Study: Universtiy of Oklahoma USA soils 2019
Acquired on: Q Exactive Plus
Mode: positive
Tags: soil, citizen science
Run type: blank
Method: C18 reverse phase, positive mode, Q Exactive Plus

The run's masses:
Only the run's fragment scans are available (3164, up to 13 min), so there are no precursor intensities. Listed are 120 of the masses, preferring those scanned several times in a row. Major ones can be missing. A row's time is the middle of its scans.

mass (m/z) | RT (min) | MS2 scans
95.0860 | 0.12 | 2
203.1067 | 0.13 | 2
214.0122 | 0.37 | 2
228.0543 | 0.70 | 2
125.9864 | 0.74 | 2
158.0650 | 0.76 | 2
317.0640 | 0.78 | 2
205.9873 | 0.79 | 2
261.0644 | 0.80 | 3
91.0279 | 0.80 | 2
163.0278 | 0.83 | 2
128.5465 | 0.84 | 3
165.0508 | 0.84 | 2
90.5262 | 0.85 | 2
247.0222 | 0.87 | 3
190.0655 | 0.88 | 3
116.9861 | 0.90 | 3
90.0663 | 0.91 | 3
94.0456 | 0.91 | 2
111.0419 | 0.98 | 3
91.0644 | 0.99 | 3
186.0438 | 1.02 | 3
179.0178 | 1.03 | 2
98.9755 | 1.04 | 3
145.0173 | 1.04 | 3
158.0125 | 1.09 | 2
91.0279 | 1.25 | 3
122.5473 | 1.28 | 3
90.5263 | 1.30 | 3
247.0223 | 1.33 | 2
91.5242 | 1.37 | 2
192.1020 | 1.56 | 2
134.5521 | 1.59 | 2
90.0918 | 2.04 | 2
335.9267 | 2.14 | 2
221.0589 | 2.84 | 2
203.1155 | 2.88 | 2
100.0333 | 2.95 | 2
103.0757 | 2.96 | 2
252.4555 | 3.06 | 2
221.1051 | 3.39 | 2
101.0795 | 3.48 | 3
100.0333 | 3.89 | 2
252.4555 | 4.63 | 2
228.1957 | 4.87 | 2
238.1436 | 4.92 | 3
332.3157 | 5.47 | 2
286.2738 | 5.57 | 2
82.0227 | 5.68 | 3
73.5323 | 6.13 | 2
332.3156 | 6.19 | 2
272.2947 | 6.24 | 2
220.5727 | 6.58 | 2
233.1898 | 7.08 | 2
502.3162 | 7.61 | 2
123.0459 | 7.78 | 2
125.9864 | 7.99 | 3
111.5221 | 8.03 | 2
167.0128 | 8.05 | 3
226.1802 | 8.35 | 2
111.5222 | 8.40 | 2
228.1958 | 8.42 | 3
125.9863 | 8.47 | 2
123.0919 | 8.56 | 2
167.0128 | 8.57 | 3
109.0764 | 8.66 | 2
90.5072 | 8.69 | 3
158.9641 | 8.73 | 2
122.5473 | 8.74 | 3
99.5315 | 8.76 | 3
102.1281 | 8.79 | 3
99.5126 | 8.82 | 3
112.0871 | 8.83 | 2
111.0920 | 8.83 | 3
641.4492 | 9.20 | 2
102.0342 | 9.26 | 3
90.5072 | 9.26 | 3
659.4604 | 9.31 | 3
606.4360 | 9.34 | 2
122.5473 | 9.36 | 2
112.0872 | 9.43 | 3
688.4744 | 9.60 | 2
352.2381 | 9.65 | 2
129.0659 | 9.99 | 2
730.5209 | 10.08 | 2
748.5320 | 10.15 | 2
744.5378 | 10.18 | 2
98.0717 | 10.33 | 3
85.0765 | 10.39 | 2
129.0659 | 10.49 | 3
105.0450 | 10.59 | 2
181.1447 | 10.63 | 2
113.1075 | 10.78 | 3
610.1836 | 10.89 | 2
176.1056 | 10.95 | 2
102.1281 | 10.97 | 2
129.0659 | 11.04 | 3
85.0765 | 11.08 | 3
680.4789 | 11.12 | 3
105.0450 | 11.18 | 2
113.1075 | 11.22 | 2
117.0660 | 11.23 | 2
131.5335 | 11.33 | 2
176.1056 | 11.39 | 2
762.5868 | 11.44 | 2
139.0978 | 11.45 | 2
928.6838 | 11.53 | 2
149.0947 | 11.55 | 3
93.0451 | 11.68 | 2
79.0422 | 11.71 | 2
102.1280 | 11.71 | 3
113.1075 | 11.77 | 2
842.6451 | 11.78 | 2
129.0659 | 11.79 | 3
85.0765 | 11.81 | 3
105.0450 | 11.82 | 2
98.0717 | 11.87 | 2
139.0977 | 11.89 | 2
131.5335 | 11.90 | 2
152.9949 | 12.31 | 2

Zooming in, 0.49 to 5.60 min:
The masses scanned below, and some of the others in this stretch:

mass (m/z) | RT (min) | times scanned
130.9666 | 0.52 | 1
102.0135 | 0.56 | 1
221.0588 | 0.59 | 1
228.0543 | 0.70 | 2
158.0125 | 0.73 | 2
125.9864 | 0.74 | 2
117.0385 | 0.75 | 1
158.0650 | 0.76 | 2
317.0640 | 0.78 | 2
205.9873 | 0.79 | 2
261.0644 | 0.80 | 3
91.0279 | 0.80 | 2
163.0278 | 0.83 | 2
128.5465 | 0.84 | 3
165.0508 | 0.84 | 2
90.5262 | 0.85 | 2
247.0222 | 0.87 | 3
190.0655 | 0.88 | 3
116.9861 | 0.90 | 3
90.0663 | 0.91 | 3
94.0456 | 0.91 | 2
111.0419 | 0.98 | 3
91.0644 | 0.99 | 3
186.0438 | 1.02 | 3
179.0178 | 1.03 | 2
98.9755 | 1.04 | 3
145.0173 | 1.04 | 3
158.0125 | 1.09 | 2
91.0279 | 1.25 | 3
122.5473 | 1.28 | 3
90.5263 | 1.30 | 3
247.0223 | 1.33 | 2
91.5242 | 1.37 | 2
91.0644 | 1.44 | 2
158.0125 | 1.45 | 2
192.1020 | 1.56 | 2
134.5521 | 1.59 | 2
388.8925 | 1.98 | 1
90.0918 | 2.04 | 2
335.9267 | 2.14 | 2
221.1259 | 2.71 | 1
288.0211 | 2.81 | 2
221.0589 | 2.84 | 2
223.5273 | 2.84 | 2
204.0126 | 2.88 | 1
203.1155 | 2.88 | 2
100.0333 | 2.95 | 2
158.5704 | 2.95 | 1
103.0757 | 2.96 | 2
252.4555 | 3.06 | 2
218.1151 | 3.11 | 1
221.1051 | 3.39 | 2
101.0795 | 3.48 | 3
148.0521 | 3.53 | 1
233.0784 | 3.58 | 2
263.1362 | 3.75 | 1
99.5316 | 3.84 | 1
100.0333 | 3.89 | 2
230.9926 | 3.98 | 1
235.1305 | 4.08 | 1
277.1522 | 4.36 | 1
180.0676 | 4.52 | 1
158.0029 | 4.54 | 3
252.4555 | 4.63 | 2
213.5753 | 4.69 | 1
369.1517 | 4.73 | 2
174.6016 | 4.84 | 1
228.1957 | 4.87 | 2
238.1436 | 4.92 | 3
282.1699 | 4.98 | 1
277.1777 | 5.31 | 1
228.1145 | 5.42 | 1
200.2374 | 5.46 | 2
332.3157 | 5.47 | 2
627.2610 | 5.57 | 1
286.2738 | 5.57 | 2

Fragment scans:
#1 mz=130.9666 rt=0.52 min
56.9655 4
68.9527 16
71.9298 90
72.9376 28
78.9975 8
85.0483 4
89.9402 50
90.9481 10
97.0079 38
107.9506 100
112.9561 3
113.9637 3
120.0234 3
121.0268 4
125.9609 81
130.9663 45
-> Likely inorganic or metal-containing ion.

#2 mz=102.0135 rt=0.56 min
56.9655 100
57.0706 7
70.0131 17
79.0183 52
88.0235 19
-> Unknown.

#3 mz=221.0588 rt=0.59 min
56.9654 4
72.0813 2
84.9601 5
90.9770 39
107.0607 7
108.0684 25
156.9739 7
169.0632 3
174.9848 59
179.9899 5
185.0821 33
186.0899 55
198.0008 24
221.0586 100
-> Ion formula probably C10H10ClN4+. The call may need more than this one scan.

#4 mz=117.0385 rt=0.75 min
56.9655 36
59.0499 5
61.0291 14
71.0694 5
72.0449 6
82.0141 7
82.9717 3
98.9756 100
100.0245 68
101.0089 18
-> Unknown.

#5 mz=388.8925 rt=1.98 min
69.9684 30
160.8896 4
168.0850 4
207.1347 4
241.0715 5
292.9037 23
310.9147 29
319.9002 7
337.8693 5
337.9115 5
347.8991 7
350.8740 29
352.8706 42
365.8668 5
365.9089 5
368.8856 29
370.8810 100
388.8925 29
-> Likely inorganic or metal-containing ion.

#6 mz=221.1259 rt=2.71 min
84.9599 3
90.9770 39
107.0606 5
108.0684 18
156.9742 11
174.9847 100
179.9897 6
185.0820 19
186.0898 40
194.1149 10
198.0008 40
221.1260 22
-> Neutral losses: HCN to 194.1149, H2O + NH3 to 186.0898.

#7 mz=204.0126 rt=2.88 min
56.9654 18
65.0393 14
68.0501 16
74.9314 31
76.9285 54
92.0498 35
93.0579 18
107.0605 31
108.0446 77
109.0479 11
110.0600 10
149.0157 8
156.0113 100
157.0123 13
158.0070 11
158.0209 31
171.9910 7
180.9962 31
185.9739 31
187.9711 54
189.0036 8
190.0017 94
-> Neutral losses: CH2O2 to 158.0070.

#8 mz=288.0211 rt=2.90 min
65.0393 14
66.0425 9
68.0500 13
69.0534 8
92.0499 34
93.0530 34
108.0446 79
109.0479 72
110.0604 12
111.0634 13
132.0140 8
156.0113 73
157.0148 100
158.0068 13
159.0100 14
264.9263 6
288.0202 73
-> Ion formula probably C10H11ClN3O3S+. A better scan would help confirm this.
Fragment ions:
  288.0202 C10H11ClN3O3S+ precursor
  159.0100 C4H5N3O2S+•
  156.0113 C6H6NO2S+
  110.0604 C6H8NO+
  108.0446 C6H6NO+
  92.0499 C6H6N+
  68.0500 C4H6N+
  65.0393 C5H5+

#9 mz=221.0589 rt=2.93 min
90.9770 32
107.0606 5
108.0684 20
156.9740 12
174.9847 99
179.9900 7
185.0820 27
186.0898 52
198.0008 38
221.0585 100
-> Ion formula C10H10ClN4+; adduct and structure open. A better scan would help confirm this.

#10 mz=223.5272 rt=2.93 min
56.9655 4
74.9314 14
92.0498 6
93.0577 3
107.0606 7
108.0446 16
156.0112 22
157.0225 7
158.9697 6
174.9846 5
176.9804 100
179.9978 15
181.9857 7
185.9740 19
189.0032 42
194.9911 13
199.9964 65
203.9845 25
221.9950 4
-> Unassigned.

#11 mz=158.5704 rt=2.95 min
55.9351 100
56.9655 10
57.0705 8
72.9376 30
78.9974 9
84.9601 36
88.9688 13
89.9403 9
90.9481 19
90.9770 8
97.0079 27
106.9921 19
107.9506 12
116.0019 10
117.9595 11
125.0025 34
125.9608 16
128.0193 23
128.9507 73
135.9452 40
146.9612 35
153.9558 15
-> Likely inorganic or metal-containing ion.

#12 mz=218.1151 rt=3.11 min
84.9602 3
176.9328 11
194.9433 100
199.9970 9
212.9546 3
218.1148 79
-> Likely inorganic or metal-containing ion.

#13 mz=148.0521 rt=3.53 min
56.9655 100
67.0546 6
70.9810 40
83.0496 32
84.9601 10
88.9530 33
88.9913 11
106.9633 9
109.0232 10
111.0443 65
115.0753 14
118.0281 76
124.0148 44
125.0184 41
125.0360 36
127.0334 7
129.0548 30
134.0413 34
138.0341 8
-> Low-mass fragments fit 83.0496 C5H7O+, 67.0546 C5H7+.

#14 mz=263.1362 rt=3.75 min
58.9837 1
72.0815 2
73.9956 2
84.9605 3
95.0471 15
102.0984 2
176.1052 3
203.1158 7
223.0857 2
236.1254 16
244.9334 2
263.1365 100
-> Ion formula probably C12H20N2NaO3+.
Fragment ions:
  263.1365 C12H20N2NaO3+ precursor
  236.1254 C11H19NNaO3+ (HCN lost)
  203.1158 C10H16N2NaO+ (C2H4O2 lost)
  176.1052 C9H15NNaO+ (C3H5NO2 lost)
  95.0471 C4H8NaO+
  72.0815 C4H10N+

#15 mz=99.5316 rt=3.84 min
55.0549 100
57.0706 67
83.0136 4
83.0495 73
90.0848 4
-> Unknown.

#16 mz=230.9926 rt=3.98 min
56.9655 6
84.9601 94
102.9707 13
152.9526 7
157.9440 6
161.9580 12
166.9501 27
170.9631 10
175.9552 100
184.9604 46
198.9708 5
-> Likely inorganic or metal-containing ion.

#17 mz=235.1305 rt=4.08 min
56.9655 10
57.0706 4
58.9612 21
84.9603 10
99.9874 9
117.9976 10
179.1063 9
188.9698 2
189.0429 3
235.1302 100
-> Ion formula probably C12H20NaO3+. This ion alone may not settle the call.

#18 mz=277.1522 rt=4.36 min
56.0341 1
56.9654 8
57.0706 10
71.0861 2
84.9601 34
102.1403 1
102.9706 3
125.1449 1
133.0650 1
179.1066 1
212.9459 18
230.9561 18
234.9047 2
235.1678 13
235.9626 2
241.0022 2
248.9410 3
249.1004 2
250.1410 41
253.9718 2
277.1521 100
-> Neutral losses: HCN to 250.1410. Low-mass fragments fit 57.0706 C4H9+.

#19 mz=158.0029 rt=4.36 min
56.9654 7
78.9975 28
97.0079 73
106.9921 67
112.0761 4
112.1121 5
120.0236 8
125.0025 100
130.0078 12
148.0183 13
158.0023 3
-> Neutral losses: CO to 130.0078.

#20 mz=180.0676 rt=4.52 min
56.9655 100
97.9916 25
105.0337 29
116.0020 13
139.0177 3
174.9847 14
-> Likely calcium adduct ion: CaC6H15NONa+.

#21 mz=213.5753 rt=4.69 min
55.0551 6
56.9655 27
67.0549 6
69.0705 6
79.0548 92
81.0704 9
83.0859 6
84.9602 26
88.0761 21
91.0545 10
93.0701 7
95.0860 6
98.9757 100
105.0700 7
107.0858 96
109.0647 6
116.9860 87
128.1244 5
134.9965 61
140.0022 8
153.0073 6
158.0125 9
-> Not annotated.

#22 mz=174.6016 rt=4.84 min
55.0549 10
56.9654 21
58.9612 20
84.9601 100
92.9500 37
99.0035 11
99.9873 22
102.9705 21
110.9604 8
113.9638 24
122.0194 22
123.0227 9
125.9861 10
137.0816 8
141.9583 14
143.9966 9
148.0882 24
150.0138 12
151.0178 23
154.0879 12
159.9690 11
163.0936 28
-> No annotation.

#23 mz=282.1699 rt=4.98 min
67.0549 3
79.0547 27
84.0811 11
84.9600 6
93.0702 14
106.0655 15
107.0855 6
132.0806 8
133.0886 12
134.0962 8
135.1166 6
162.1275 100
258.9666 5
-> C15H24NO4+; most likely C15H23NO4 as [M+H]+. No structure assigned. Class: Carboxylic acids and derivatives.
Fragment ions:
  162.1275 C11H16N+
  135.1166 C10H15+
  134.0962 C9H12N+
  132.0806 C9H10N+
  107.0855 C8H11+
  106.0655 C7H8N+
  93.0702 C7H9+
  84.0811 C5H10N+
  79.0547 C6H7+

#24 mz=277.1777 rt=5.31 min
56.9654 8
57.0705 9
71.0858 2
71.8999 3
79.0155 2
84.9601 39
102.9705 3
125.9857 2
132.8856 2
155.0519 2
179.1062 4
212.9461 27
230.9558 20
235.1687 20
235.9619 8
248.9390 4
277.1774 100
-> Neutral losses: C2H2O to 235.1687. Low-mass fragments fit 71.0858 C5H11+, 57.0705 C4H9+.

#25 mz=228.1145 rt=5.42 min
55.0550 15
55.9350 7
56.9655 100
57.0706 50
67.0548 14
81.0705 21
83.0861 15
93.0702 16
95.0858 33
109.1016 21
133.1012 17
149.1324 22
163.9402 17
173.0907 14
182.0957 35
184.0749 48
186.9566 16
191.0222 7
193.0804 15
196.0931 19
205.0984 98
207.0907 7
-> Low-mass fragments fit 149.1324 C11H17+, 133.1012 C10H13+, 109.1016 C8H13+, 95.0858 C7H11+, 93.0702 C7H9+, 83.0861 C6H11+, 81.0705 C6H9+, 67.0548 C5H7+, 57.0706 C4H9+, 55.0550 C4H7+.

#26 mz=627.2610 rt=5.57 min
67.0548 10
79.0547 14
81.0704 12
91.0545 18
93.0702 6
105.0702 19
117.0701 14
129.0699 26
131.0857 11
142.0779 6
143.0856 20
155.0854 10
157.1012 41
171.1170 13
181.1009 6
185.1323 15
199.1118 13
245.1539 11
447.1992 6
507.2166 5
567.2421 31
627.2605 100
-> Neutral losses: C2H4O2 to 567.2421, C6H12O6 to 447.1992. Low-mass fragments fit 171.1170 C13H15+, 157.1012 C12H13+, 155.0854 C12H11+, 143.0856 C11H11+, 131.0857 C10H11+, 129.0699 C10H9+, 117.0701 C9H9+, 105.0702 C8H9+, 93.0702 C7H9+, 91.0545 C7H7+, 81.0704 C6H9+, 79.0547 C6H7+, 67.0548 C5H7+. Formula candidates: C25H43N2O16+, score 0.29; C30H43O14+, score 0.09.

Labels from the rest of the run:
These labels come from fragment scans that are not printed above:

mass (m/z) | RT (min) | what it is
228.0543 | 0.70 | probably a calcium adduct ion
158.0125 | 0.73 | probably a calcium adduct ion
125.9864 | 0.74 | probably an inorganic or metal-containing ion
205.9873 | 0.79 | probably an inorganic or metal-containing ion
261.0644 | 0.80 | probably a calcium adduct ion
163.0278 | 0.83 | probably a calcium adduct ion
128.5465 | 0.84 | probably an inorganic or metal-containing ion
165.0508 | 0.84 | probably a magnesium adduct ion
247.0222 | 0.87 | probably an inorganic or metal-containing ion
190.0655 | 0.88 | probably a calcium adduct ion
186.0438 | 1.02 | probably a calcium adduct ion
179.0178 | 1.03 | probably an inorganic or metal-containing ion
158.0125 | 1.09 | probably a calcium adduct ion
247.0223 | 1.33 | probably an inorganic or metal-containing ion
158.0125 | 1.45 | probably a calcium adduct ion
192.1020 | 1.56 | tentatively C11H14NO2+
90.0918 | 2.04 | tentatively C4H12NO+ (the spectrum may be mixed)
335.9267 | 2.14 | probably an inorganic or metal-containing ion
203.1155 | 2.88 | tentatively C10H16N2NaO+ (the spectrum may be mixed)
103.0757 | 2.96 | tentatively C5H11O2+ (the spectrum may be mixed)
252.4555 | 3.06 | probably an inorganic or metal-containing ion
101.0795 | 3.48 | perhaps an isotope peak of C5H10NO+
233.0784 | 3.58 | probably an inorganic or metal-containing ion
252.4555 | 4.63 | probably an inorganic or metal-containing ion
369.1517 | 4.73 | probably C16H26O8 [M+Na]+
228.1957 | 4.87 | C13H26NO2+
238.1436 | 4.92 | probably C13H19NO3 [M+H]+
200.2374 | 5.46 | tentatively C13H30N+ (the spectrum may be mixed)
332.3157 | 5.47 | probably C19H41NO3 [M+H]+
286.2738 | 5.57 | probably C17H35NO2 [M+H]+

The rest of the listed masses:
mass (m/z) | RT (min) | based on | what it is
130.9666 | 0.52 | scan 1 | probably an inorganic or metal-containing ion
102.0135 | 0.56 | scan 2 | unknown
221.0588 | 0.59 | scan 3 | tentatively C10H10ClN4+
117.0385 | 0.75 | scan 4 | unknown
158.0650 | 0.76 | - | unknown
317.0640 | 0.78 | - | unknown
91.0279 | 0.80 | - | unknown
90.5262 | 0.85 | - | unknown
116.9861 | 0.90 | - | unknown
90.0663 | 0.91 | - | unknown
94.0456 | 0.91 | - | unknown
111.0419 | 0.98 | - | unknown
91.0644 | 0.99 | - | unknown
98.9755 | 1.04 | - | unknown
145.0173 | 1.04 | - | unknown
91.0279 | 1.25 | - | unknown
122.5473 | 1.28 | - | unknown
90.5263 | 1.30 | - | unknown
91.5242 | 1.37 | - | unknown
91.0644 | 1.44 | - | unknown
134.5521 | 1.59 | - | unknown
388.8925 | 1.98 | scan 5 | probably an inorganic or metal-containing ion
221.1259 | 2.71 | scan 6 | unknown
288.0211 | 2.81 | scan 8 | tentatively C10H11ClN3O3S+
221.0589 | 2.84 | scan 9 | probably C10H10ClN4+
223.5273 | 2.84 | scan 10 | unknown
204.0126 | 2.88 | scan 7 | unknown
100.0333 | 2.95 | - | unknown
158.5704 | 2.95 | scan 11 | probably an inorganic or metal-containing ion
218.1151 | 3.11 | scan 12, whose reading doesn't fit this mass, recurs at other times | unknown (perhaps background, or a peak's tail)
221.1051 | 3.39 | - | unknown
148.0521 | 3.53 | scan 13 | unknown
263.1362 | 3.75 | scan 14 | tentatively C12H20N2NaO3+
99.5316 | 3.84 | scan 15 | unknown
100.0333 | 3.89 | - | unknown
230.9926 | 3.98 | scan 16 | probably an inorganic or metal-containing ion
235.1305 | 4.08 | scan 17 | tentatively C12H20NaO3+
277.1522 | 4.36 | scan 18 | unknown
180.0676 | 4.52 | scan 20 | probably a calcium adduct ion
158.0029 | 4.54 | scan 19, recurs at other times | unknown (perhaps background, or a peak's tail)
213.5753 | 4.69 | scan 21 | unknown
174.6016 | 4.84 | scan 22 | unknown
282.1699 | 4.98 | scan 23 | probably C15H23NO4 [M+H]+
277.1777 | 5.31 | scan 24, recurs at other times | unknown (perhaps background, or a peak's tail)
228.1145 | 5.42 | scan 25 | unknown
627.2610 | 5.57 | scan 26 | unknown